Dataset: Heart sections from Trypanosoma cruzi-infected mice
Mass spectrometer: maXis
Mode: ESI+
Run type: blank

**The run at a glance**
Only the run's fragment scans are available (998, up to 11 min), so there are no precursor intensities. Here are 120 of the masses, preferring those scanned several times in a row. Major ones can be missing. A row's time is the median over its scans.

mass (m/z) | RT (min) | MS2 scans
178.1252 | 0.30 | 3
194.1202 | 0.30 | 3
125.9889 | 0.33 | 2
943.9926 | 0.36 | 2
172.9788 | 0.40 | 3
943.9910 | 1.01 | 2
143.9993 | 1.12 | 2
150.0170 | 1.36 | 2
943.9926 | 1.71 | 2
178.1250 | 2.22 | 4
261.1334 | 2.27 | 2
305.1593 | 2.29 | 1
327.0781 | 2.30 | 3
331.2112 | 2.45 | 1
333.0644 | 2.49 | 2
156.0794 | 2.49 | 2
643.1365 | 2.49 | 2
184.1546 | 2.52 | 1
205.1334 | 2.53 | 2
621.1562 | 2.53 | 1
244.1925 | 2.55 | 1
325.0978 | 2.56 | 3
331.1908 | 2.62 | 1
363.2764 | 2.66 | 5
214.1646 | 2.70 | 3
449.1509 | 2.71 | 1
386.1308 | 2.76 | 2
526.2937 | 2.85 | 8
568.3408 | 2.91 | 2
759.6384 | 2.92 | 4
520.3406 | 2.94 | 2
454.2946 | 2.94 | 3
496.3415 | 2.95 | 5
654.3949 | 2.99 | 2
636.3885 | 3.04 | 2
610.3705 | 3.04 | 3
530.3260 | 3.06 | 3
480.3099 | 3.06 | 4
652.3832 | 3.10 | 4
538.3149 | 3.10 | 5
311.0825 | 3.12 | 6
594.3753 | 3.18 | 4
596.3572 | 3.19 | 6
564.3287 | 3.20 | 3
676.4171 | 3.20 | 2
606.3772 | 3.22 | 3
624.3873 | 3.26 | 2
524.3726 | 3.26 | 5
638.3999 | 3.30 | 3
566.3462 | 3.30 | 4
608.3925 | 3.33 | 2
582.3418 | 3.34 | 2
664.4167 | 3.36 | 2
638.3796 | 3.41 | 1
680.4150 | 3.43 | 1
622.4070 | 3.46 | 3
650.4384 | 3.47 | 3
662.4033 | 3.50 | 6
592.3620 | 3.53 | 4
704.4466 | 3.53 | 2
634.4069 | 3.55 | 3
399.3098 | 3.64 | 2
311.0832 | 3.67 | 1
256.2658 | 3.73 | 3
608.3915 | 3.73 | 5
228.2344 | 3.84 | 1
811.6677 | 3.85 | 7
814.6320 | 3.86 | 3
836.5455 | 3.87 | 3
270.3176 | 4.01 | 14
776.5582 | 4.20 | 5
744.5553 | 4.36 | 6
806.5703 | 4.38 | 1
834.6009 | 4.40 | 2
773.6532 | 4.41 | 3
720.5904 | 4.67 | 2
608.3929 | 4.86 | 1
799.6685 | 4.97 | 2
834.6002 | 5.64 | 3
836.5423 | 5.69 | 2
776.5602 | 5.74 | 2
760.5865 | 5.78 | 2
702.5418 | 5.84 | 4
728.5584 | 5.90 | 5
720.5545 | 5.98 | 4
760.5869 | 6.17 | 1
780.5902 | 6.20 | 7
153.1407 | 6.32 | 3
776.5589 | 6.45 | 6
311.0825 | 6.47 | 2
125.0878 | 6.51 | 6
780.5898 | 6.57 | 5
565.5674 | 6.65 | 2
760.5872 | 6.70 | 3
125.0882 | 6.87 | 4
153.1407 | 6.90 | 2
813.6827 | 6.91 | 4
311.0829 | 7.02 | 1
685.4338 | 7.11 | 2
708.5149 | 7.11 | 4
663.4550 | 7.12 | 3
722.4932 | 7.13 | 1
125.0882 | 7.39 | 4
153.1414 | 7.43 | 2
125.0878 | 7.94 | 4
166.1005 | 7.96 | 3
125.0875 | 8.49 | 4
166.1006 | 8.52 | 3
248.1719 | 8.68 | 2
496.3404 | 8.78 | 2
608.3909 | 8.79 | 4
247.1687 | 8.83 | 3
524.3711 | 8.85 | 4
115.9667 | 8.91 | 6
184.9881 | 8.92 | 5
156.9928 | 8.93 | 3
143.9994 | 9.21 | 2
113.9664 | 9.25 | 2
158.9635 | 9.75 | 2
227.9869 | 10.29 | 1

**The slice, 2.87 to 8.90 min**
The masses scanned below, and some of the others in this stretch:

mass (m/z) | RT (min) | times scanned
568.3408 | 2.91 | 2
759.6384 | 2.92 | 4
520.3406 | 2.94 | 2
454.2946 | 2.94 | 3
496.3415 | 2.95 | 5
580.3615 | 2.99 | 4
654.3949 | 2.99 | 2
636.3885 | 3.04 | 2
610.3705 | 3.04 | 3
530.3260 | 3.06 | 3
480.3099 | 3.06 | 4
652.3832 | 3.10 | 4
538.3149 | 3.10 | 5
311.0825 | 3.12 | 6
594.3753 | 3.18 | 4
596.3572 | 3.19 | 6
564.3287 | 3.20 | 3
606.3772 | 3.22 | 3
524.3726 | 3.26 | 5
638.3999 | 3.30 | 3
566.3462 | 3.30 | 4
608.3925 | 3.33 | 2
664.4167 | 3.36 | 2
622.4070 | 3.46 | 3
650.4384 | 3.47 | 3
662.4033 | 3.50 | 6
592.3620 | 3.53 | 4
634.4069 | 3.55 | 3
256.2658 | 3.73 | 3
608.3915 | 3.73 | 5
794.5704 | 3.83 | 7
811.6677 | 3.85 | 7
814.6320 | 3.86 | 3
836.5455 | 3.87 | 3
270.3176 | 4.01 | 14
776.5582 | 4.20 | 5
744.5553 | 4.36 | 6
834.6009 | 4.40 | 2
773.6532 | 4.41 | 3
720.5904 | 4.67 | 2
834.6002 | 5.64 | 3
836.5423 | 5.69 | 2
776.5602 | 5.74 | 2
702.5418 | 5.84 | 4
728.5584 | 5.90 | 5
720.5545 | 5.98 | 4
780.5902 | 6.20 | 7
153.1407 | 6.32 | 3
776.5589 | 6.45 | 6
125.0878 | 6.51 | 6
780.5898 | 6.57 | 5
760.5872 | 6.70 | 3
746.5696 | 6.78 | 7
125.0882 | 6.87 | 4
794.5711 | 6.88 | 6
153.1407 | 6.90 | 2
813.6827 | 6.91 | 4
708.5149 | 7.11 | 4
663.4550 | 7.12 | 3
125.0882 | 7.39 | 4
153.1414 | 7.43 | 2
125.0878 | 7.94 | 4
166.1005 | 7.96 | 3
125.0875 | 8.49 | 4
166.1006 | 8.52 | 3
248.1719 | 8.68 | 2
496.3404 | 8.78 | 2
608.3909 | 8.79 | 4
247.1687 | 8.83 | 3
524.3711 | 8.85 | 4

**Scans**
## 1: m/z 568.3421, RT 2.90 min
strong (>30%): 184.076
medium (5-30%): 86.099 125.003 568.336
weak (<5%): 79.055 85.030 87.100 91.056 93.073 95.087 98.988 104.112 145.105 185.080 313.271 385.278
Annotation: Tentatively the lipid LPC 22:6 (C30H50NO7P, [M+H]+).

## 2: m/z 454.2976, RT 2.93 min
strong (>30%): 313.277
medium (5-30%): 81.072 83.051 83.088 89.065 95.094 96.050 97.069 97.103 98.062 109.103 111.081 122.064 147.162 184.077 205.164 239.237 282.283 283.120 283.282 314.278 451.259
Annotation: Mass differences fit C2H8NO4P to 313.277. Ion formula C21H45NO7P+; adduct and structure open. This scan alone may not settle the call. Some main peaks are unassigned, so the spectrum may be mixed.

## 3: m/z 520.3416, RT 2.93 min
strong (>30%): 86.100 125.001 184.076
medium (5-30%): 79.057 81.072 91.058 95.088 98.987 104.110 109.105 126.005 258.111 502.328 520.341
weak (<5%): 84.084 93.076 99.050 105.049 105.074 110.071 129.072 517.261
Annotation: Likely formula C26H50NO7P ([M+H]+, ion C26H51NO7P+). Class: Glycerophospholipids. This scan alone may not settle the call.

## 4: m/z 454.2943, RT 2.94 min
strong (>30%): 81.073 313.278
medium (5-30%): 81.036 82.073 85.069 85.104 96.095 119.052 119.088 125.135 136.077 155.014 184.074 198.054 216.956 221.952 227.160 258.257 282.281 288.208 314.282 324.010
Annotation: Mass differences fit C2H8NO4P to 313.278. Ion formula C21H45NO7P+; adduct and structure open. Some main peaks are unassigned, so the spectrum may be mixed.

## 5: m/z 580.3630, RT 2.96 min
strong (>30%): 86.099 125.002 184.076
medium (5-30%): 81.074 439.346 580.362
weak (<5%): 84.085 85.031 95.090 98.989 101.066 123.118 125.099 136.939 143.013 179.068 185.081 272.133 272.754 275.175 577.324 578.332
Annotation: Ion formula probably C28H55NO9P+. Class: Glycerophospholipids.

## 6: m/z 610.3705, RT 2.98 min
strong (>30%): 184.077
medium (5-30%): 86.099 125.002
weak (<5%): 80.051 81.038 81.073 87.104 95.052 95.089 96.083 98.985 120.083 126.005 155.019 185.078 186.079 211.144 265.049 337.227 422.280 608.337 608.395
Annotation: Tentatively the lipid PC 21:1;O2 (C29H56NO10P, [M+H]+).

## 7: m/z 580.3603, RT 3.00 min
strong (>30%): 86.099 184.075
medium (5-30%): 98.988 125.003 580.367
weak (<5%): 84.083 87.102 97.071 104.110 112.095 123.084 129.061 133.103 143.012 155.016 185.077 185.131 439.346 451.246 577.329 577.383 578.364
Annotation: Likely formula C28H54NO9P ([M+H]+, ion C28H55NO9P+). Class: Glycerophospholipids. This scan alone may not settle the call.

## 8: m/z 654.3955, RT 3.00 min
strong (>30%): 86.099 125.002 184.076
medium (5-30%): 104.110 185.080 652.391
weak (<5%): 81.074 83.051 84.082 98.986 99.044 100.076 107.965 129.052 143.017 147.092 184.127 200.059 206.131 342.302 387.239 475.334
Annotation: Ion formula probably C31H61NO11P+. Another ion of the same compound would help confirm this.

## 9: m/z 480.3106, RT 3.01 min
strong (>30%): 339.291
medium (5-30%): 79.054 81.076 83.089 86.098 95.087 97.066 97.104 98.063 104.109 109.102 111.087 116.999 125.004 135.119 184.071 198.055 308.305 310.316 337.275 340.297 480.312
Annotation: Mass differences fit C2H8NO4P to 339.291. Ion formula probably C23H47NO7P+. Class: Glycerophospholipids.

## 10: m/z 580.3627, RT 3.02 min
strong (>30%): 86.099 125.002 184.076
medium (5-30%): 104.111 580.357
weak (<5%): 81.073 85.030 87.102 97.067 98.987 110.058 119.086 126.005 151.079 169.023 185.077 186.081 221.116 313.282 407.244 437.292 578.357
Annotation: Likely formula C28H54NO9P ([M+H]+, ion C28H55NO9P+). Class: Glycerophospholipids. This scan alone may not settle the call.

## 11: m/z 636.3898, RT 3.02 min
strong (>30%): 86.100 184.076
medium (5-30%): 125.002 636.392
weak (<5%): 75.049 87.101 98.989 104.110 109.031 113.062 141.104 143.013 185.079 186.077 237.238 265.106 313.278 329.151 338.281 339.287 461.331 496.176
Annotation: Ion formula probably C31H59NO10P+.

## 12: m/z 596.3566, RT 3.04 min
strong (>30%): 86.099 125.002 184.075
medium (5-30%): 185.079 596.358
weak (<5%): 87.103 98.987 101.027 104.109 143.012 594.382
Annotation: Likely the lipid PC 20:1;O2 (C28H54NO10P, [M+H]+).

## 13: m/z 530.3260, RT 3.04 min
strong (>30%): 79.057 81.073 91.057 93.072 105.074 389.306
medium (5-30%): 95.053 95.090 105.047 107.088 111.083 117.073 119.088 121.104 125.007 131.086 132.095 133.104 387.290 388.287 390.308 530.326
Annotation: Mass differences fit C2H8NO4P to 389.306. Ion formula C27H49NO7P+; adduct and structure open. This scan alone may not settle the call. Some main peaks are unassigned, so the spectrum may be mixed.

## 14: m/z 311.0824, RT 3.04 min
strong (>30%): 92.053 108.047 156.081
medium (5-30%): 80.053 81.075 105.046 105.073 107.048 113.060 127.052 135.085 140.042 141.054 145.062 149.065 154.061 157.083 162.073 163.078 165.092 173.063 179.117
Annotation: [M+H]+ of C12H14N4O4S; probably Sulfadimethoxine, COc1cc(NS(=O)(=O)c2ccc(N)cc2)nc(OC)n1 or a near isomer.
Possible structures for C12H14N4O4S [M+H]+ (probability): Sulfadimethoxine, COc1cc(NS(=O)(=O)c2ccc(N)cc2)nc(OC)n1 (0.48); Sulfadoxine, COc1ncnc(NS(=O)(=O)c2ccc(N)cc2)c1OC (0.08); sulphamoprine, COc1cc(OC)nc(NS(=O)(=O)c2ccc(N)cc2)n1 (0.07); none of these (0.37)

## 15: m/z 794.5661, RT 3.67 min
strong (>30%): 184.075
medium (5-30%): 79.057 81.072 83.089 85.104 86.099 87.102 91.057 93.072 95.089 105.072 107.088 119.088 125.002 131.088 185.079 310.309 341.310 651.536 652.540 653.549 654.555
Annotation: Mass differences fit C2H8NO4P to 653.549. Ion formula probably C45H81NO8P+. This scan alone may not settle the call.

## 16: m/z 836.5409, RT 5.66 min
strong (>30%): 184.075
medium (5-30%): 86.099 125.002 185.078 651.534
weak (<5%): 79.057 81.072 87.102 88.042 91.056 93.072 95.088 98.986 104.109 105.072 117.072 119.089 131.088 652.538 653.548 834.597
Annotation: Likely the lipid PS 40:6 (C46H78NO10P, [M+H]+). This scan alone may not settle the call.

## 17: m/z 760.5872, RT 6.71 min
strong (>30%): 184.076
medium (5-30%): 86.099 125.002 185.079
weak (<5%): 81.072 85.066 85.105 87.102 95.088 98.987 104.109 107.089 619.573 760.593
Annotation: [M+H]+ of PC 34:1, C42H82NO8P (rule-based lipid annotation).

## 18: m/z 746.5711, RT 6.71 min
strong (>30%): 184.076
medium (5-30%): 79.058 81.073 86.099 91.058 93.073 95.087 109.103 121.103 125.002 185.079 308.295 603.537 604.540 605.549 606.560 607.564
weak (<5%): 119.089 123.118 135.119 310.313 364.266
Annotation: Ion formula C41H81NO8P+; adduct and structure open. Class: Glycerophospholipids.

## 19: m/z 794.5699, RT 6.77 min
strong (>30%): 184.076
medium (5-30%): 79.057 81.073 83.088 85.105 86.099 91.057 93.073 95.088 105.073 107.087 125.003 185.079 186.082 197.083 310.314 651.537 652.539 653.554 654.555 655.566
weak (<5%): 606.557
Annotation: Ion formula C45H81NO8P+; adduct and structure open. Class: Glycerophospholipids.

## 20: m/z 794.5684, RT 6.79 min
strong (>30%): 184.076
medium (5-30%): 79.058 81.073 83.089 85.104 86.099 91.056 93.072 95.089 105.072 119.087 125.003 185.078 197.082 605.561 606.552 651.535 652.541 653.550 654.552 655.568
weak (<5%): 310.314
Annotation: Ion formula C45H81NO8P+; adduct and structure open. Class: Glycerophospholipids.

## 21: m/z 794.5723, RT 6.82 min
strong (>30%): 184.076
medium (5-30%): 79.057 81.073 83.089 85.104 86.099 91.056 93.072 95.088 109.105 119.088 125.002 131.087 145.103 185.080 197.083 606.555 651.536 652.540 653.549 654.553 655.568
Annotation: Ion formula C45H81NO8P+; adduct and structure open. Class: Glycerophospholipids.

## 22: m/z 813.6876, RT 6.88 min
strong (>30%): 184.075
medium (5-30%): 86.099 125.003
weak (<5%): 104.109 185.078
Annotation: Lipid: SM 42:2;O2 (C47H93N2O6P, [M+H]+).

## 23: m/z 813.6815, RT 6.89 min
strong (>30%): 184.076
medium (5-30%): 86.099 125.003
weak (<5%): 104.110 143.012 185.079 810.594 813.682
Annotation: Level 3: SM 42:2;O2 | C47H93N2O6P | [M+H]+.

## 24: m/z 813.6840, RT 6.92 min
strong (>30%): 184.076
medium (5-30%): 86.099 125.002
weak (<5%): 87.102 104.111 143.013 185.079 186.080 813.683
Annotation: Level 3: SM 42:2;O2 | C47H93N2O6P | [M+H]+.

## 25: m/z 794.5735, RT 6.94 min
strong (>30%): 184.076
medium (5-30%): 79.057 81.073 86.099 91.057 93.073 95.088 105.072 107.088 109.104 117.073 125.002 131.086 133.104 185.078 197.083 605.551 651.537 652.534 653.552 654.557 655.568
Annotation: Ion formula C45H81NO8P+; adduct and structure open. Class: Glycerophospholipids.

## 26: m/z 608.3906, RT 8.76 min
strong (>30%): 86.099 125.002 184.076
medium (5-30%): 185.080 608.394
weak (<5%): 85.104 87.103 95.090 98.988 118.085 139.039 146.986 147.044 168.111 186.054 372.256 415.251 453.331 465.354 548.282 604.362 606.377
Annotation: Likely formula C30H58NO9P ([M+H]+, ion C30H59NO9P+). Class: Glycerophospholipids.

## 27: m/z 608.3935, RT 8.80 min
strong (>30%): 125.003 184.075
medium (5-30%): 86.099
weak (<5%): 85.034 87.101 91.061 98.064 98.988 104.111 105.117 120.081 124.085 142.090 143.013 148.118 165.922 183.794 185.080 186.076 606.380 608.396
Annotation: Likely formula C30H58NO9P ([M+H]+, ion C30H59NO9P+). Class: Glycerophospholipids.

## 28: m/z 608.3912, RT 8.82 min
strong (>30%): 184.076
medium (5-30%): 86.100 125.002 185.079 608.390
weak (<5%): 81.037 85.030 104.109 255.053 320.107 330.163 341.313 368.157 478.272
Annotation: Likely formula C30H58NO9P ([M+H]+, ion C30H59NO9P+). Class: Glycerophospholipids.

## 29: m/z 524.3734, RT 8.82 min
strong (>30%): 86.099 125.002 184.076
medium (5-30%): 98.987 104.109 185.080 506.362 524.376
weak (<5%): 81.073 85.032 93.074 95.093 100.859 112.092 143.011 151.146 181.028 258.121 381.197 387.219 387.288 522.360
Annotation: Ion formula C26H55NO7P+; adduct and structure open. Class: Glycerophospholipids.

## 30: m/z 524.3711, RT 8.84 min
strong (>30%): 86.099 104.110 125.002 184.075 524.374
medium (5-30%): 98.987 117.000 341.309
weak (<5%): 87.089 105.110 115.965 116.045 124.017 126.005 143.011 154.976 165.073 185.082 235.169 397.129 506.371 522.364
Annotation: Ion formula C26H55NO7P+; adduct and structure open. Class: Glycerophospholipids.

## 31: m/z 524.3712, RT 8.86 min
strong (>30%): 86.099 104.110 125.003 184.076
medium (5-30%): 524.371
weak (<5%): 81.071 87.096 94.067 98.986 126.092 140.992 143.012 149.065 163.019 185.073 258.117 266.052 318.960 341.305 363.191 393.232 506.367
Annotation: Ion formula C26H55NO7P+; adduct and structure open. Class: Glycerophospholipids.

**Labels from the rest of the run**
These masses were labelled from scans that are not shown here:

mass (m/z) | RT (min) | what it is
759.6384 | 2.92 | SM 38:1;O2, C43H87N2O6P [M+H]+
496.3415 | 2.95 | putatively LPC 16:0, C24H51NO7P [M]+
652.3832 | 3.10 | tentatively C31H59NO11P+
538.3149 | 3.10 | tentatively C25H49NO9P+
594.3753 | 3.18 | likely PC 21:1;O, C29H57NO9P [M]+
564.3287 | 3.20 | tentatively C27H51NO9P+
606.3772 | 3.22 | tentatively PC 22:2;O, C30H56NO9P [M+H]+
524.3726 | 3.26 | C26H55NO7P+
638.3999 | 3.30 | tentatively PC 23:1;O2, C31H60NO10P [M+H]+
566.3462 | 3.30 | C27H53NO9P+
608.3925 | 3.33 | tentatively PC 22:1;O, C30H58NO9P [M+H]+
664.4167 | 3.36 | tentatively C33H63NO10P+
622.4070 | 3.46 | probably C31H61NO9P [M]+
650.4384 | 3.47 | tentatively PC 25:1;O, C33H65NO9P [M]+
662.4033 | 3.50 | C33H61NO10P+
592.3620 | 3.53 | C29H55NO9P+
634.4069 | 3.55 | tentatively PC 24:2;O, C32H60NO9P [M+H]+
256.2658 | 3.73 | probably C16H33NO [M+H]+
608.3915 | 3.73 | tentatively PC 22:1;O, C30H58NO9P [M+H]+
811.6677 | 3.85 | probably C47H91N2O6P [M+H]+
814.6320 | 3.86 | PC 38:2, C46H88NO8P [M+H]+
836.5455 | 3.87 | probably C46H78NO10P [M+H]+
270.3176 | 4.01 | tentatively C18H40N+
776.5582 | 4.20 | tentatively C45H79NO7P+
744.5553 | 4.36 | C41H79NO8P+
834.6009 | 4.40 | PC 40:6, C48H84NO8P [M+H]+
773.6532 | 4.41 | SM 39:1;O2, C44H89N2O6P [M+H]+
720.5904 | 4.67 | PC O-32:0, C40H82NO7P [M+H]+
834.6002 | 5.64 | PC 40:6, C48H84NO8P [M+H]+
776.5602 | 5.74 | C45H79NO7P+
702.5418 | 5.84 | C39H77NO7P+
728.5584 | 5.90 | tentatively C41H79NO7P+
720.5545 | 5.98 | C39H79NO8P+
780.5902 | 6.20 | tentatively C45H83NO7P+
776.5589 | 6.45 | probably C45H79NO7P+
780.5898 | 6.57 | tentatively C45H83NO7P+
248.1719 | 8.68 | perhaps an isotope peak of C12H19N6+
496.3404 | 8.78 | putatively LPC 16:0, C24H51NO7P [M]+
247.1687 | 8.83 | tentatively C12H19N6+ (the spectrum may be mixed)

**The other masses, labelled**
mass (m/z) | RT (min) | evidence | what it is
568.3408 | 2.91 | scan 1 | tentatively LPC 22:6, C30H50NO7P [M+H]+
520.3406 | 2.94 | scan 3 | probably C26H50NO7P [M+H]+
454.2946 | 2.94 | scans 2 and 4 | probably C21H45NO7P+ (the spectrum may be mixed)
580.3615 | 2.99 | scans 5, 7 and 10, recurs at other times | probably C28H54NO9P [M+H]+ (perhaps background, or a peak's tail)
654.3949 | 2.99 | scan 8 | tentatively C31H61NO11P+
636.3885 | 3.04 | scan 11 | tentatively C31H59NO10P+
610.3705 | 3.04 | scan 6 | tentatively PC 21:1;O2, C29H56NO10P [M+H]+
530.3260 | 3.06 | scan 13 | probably C27H49NO7P+ (the spectrum may be mixed)
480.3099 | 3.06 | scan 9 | tentatively C23H47NO7P+
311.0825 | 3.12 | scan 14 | likely Sulfadimethoxine or an isomer, C12H14N4O4S [M+H]+, often an added standard
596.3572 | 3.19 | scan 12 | likely PC 20:1;O2, C28H54NO10P [M+H]+
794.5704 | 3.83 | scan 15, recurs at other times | tentatively C45H81NO8P+ (perhaps background, or a peak's tail)
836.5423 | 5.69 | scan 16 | likely PS 40:6, C46H78NO10P [M+H]+
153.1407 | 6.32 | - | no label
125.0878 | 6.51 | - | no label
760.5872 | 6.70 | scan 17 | PC 34:1, C42H82NO8P [M+H]+
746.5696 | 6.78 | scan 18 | C41H81NO8P+
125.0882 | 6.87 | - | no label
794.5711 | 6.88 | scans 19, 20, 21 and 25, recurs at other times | C45H81NO8P+ (perhaps background, or a peak's tail)
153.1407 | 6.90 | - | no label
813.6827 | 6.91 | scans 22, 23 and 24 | SM 42:2;O2, C47H93N2O6P [M+H]+
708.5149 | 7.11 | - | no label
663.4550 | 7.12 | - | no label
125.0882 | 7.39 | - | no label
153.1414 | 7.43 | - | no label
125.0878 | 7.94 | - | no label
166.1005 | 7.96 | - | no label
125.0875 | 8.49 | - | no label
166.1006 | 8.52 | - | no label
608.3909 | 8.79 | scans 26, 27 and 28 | probably C30H58NO9P [M+H]+
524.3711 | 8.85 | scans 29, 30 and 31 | C26H55NO7P+